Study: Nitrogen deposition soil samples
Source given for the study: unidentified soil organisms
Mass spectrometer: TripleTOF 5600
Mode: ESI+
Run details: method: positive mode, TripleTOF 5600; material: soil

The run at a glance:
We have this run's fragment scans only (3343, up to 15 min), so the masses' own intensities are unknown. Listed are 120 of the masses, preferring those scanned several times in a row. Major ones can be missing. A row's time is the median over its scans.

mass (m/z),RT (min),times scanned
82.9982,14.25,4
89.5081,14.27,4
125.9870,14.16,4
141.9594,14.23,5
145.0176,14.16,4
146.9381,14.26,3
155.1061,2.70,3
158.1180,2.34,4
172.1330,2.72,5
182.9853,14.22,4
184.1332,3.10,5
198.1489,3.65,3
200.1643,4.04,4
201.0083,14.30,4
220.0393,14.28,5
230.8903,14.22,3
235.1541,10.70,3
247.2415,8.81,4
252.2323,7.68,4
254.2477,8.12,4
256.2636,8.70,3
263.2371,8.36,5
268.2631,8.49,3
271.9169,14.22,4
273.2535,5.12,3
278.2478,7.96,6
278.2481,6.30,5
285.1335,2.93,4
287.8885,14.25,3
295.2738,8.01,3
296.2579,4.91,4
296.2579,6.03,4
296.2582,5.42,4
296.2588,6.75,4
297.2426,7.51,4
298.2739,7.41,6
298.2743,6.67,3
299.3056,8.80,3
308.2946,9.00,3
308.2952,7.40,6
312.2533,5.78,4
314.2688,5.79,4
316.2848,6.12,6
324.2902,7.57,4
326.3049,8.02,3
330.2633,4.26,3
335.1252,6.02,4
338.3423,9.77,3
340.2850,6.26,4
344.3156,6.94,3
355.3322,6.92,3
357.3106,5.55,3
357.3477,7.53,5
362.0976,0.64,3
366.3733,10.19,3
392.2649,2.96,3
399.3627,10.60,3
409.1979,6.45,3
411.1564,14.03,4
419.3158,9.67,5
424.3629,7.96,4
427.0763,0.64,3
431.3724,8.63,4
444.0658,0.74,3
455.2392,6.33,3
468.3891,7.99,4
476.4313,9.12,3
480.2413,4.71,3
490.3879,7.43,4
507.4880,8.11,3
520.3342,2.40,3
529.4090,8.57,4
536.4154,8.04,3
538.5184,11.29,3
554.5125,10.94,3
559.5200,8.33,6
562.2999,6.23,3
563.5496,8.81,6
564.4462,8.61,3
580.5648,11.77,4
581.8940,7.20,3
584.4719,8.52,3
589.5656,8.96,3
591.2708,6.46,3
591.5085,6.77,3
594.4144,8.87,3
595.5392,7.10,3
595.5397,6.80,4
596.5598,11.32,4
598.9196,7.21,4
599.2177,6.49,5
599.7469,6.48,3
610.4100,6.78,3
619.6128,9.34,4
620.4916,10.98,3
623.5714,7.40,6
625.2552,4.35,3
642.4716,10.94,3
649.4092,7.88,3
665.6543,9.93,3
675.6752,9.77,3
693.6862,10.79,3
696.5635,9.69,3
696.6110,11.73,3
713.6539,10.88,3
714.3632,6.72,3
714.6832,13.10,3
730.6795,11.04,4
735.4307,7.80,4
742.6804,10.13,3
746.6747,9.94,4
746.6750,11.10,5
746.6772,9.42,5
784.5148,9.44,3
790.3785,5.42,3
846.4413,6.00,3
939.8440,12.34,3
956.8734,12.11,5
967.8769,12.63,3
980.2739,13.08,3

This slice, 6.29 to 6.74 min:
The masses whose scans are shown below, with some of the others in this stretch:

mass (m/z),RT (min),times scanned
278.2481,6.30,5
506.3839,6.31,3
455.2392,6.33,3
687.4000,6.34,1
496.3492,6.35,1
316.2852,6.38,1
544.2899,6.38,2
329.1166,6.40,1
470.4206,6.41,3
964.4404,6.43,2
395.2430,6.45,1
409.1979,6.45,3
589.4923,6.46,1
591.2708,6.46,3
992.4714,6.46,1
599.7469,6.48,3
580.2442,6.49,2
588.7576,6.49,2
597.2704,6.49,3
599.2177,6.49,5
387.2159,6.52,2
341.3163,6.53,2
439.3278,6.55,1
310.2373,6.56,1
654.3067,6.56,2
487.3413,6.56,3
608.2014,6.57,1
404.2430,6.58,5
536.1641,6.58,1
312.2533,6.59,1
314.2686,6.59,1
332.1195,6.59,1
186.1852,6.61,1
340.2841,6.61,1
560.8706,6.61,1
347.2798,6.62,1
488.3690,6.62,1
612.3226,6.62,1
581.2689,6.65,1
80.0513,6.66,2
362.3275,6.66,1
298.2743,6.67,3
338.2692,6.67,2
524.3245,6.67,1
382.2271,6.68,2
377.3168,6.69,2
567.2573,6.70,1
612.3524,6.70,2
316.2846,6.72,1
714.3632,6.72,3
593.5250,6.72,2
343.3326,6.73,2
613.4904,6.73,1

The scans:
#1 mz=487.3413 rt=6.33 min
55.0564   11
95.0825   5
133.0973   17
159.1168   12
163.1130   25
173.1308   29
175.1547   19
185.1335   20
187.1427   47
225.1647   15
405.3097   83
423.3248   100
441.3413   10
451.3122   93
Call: C30H47O5+; most likely C30H46O5 as [M+H]+. No structure assigned. Much of the strong signal is not assigned to this ion.

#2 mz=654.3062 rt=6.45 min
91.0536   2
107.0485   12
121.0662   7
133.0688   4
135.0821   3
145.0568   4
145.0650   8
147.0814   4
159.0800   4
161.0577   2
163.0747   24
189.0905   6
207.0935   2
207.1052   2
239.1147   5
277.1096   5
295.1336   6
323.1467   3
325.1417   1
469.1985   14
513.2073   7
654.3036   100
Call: Tentative composition C39H44NO8+. A better scan would help confirm this.
Peak assignments: m/z 654.3036 C39H44NO8+ precursor; m/z 469.1985 C30H29O5+; m/z 325.1417 C20H21O4+; m/z 295.1336 C19H19O3+; m/z 277.1096 C18H15NO2+•; m/z 239.1147 C12H17NO4+•; m/z 189.0905 C12H13O2+; m/z 163.0747 C10H11O2+; m/z 159.0800 C11H11O+; m/z 147.0814 C10H11O+; m/z 145.0650 C10H9O+; m/z 107.0485 C7H7O+; m/z 91.0536 C7H7+

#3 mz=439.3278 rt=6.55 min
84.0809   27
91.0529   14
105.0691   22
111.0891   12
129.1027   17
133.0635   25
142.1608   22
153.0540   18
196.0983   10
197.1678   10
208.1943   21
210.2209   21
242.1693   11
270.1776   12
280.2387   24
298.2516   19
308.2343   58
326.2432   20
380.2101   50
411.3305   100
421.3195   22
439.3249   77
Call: Tentative composition C23H43N4O4+.
Peak assignments: m/z 439.3249 C23H43N4O4+ precursor; m/z 421.3195 C23H41N4O3+ (loss of H2O); m/z 411.3305 C22H43N4O3+ (loss of CO); m/z 326.2432 C17H32N3O3+; m/z 308.2343 C17H30N3O2+; m/z 298.2516 C21H32N+; m/z 280.2387 C16H30N3O+; m/z 210.2209 C14H28N+; m/z 196.0983 C10H14NO3+; m/z 153.0540 C8H9O3+; m/z 133.0635 C7H7N3+•; m/z 129.1027 C6H13N2O+; m/z 105.0691 C8H9+; m/z 84.0809 C5H10N+
Ranked candidates for C23H42N4O4 [M+H]+: Halolitoralin C, CCC(C)C1NC(=O)C(CC(C)C)NC(=O)C(C(C)CC)NC(=O)C(C(C)C)NC1=O (0.20); Halolitoralin B, CCC(C)C1NC(=O)C(CC(C)C)NC(=O)C(C(C)C)NC(=O)C(CC(C)C)NC1=O (0.07); CCC(C)C1NC(=O)C(CC(C)C)NC(=O)C(CC(C)C)NC(=O)C(C(C)C)NC1=O (0.04); other (0.69)

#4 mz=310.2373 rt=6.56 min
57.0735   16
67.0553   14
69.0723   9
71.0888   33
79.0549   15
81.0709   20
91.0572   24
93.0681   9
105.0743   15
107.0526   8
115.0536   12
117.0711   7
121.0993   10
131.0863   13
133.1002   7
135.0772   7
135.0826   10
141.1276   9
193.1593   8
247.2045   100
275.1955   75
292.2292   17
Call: Composition C18H32NO3+; not identified further. A better scan would help confirm this.
Peak assignments: m/z 292.2292 C18H30NO2+ (loss of H2O); m/z 247.2045 C17H27O+ (loss of CH5NO2); m/z 193.1593 C13H21O+; m/z 141.1276 C9H17O+; m/z 131.0863 C10H11+; m/z 115.0536 C9H7+; m/z 81.0709 C6H9+; m/z 79.0549 C6H7+; m/z 67.0553 C5H7+

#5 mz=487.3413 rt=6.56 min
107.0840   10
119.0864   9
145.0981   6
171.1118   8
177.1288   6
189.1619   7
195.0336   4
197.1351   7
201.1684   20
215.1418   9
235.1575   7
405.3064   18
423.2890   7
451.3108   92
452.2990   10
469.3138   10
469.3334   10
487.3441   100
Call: Composition C30H47O5+; not identified further. A better scan would help confirm this. Much of the strong signal is not assigned to this ion.

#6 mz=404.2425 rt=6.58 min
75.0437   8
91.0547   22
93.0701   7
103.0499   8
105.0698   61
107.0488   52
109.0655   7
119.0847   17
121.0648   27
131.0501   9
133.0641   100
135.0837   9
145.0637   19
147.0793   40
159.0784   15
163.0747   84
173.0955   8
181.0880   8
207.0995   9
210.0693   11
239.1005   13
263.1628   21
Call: Composition C23H34NO5+; not identified further.
Peak assignments: m/z 263.1628 C16H23O3+; m/z 173.0955 C12H13O+; m/z 163.0747 C10H11O2+; m/z 133.0641 C9H9O+; m/z 131.0501 C9H7O+; m/z 121.0648 C8H9O+; m/z 119.0847 C9H11+; m/z 109.0655 C7H9O+; m/z 107.0488 C7H7O+; m/z 105.0698 C8H9+; m/z 93.0701 C7H9+; m/z 91.0547 C7H7+; m/z 75.0437 C3H7O2+

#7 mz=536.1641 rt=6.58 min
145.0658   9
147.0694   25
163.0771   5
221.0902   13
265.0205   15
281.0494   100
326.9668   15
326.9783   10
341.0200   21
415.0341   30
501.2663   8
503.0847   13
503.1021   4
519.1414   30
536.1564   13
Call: Reads as siloxane background ion.

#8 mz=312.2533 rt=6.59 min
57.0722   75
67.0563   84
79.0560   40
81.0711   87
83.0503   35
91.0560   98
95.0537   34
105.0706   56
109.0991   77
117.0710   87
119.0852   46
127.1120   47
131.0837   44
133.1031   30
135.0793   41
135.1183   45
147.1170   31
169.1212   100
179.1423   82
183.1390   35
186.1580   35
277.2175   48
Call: Composition C18H34NO3+; not identified further. A better scan would help confirm this.

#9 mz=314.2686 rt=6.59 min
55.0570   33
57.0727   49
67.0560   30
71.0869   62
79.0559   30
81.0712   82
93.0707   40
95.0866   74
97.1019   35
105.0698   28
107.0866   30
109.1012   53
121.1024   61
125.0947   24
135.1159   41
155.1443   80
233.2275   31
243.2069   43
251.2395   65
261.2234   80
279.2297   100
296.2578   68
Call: Composition C18H36NO3+; not identified further.
Peak assignments: m/z 296.2578 C18H34NO2+ (loss of H2O); m/z 261.2234 C18H29O+ (loss of 2 H2O + NH3); m/z 233.2275 C17H29+; m/z 155.1443 C10H19O+; m/z 135.1159 C10H15+; m/z 121.1024 C9H13+; m/z 109.1012 C8H13+; m/z 107.0866 C8H11+; m/z 105.0698 C8H9+; m/z 97.1019 C7H13+; m/z 95.0866 C7H11+; m/z 93.0707 C7H9+

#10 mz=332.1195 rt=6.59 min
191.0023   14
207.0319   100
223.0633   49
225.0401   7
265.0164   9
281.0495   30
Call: Reads as siloxane background ion.

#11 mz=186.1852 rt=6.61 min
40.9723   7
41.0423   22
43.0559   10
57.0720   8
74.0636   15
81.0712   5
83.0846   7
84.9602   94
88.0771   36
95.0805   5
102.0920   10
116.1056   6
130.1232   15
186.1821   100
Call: Neutral losses: C4H8 to 130.1232. Fragments with one fitting formula: 130.1232 C7H16NO+, 102.0920 C5H12NO+, 83.0846 C6H11+.

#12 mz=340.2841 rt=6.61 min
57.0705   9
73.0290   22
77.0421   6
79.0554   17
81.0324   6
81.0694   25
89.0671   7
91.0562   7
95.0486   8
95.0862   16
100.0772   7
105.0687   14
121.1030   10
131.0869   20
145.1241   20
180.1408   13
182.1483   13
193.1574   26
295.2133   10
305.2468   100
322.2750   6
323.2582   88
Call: C20H38NO3+; most likely C20H34O3 as [M+NH4]+. No structure assigned. A better scan would help confirm this.
Peak assignments: m/z 323.2582 C20H35O3+ (loss of NH3); m/z 322.2750 C20H36NO2+ (loss of H2O); m/z 305.2468 C20H33O2+ (loss of H2O + NH3); m/z 95.0862 C7H11+; m/z 95.0486 C6H7O+; m/z 81.0694 C6H9+; m/z 73.0290 C3H5O2+; m/z 57.0705 C4H9+
Ranked candidates for C20H34O3 [M+NH4]+: 9-(5-heptylfuran-2-yl)nonanoic acid, CCCCCCCc1ccc(CCCCCCCCC(=O)O)o1 (0.09); 9-(5-hexyl-3-methylfuran-2-yl)nonanoic acid, CCCCCCc1cc(C)c(CCCCCCCCC(=O)O)o1 (0.06); other (0.85)

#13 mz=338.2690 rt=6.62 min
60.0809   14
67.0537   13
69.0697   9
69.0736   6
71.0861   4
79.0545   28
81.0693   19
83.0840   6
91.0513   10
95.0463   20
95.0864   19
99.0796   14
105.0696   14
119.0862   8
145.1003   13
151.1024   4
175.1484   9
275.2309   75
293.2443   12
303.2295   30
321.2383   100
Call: Fragments with one fitting formula: 119.0862 C9H11+, 105.0696 C8H9+, 95.0864 C7H11+, 81.0693 C6H9+, 79.0545 C6H7+, 69.0697 C5H9+, 67.0537 C5H7+, 60.0809 C3H10N+.

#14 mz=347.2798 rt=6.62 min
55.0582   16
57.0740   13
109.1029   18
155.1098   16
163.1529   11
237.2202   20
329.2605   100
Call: Tentative composition C19H39O5+. Much of the strong signal is not assigned to this ion.

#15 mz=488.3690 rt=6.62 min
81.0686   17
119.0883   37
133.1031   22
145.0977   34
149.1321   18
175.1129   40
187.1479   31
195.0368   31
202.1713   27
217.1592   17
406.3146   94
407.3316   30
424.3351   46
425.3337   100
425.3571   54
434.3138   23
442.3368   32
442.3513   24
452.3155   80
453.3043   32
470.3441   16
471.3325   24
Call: Fragments with one fitting formula: 149.1321 C11H17+.

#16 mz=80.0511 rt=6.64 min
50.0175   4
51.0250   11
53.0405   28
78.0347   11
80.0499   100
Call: Composition C5H6N+; not identified further.

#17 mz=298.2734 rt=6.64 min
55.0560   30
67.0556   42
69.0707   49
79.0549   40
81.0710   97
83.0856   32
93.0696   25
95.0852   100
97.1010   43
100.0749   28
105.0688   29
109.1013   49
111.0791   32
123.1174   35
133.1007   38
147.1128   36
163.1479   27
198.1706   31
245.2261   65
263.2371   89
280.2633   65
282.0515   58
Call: Composition C18H36NO2+; not identified further.
Peak assignments: m/z 280.2633 C18H34NO+ (loss of H2O); m/z 263.2371 C18H31O+ (loss of H2O + NH3); m/z 245.2261 C18H29+ (loss of 2 H2O + NH3); m/z 163.1479 C12H19+; m/z 133.1007 C10H13+; m/z 123.1174 C9H15+; m/z 109.1013 C8H13+; m/z 100.0749 C5H10NO+; m/z 97.1010 C7H13+; m/z 95.0852 C7H11+; m/z 93.0696 C7H9+; m/z 83.0856 C6H11+; m/z 81.0710 C6H9+; m/z 79.0549 C6H7+; m/z 69.0707 C5H9+

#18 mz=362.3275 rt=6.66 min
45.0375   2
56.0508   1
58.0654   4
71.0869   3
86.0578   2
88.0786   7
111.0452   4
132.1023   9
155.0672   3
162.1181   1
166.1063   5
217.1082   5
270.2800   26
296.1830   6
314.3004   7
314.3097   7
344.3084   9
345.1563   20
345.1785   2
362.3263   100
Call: Composition C20H44NO4+; not identified further. A better scan would help confirm this.

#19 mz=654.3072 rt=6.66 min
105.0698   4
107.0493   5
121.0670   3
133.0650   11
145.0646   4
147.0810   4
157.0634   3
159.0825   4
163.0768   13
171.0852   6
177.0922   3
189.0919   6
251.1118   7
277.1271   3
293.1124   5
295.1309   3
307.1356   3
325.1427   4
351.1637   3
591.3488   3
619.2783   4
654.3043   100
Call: Tentative composition C39H44NO8+. A better scan would help confirm this.
Peak assignments: m/z 654.3043 C39H44NO8+ precursor; m/z 351.1637 C25H21NO+•; m/z 325.1427 C20H21O4+; m/z 307.1356 C23H17N+•; m/z 277.1271 C12H21O7+; m/z 251.1118 C10H19O7+; m/z 189.0919 C12H13O2+; m/z 177.0922 C11H13O2+; m/z 147.0810 C10H11O+; m/z 145.0646 C10H9O+; m/z 133.0650 C9H9O+; m/z 107.0493 C7H7O+; m/z 105.0698 C8H9+

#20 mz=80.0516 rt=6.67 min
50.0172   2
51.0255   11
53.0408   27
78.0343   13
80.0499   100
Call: Composition C5H6N+; not identified further.

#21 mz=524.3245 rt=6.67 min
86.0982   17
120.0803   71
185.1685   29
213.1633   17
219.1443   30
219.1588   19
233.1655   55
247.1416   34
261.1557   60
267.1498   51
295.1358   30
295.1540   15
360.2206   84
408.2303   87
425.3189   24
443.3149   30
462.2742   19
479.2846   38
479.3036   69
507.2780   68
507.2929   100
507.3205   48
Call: Neutral losses: CH3NO to 479.3036. Fragments with one fitting formula: 120.0803 C8H10N+. Often a marker: 120.0803 (phenylalanine immonium); isomers are possible.

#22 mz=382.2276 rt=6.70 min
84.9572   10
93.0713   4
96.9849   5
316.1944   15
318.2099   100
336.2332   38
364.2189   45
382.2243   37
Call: Tentative composition C17H36NO6S+.
Peak assignments: m/z 382.2243 C17H36NO6S+ precursor; m/z 318.2099 C16H32NO3S+ (loss of CH2O2 + H2O); m/z 316.1944 C16H30NO3S+

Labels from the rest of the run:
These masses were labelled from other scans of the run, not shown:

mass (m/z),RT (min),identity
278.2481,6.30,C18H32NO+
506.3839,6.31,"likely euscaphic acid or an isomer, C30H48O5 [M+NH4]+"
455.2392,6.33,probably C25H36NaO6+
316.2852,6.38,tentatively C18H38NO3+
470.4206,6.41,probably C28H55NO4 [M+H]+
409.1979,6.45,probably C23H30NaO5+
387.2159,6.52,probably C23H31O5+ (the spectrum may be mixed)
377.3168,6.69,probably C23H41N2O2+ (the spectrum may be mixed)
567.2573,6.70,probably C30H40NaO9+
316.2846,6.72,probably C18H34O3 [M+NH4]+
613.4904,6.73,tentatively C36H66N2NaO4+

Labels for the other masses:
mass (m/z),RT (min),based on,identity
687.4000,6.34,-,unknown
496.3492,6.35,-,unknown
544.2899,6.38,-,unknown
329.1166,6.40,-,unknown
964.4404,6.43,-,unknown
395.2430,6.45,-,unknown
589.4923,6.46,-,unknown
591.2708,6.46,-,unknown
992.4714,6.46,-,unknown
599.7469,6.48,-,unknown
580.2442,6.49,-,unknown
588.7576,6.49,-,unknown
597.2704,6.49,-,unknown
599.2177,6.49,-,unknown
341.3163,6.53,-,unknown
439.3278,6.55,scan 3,tentatively C23H43N4O4+
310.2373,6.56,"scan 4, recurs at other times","probably C18H32NO3+ (perhaps background, or a peak's tail)"
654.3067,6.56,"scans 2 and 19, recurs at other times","tentatively C39H44NO8+ (perhaps background, or a peak's tail)"
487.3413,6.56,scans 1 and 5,probably C30H46O5 [M+H]+ (the spectrum may be mixed)
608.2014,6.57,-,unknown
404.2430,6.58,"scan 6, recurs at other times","C23H34NO5+ (perhaps background, or a peak's tail)"
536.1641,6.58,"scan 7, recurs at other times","probably a siloxane background ion (perhaps background, or a peak's tail)"
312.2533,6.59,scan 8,probably C18H34NO3+
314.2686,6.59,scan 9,C18H36NO3+
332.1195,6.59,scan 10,probably a siloxane background ion
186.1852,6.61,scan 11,unknown
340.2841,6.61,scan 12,probably C20H34O3 [M+NH4]+
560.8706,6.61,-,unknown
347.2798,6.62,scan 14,tentatively C19H39O5+ (the spectrum may be mixed)
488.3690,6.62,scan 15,unknown
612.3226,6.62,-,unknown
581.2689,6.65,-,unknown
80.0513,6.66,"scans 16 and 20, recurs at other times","probably C5H6N+ (perhaps background, or a peak's tail)"
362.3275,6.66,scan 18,probably C20H44NO4+
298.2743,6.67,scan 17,C18H36NO2+
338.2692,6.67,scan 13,unknown
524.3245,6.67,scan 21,unknown
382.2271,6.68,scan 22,tentatively C17H36NO6S+
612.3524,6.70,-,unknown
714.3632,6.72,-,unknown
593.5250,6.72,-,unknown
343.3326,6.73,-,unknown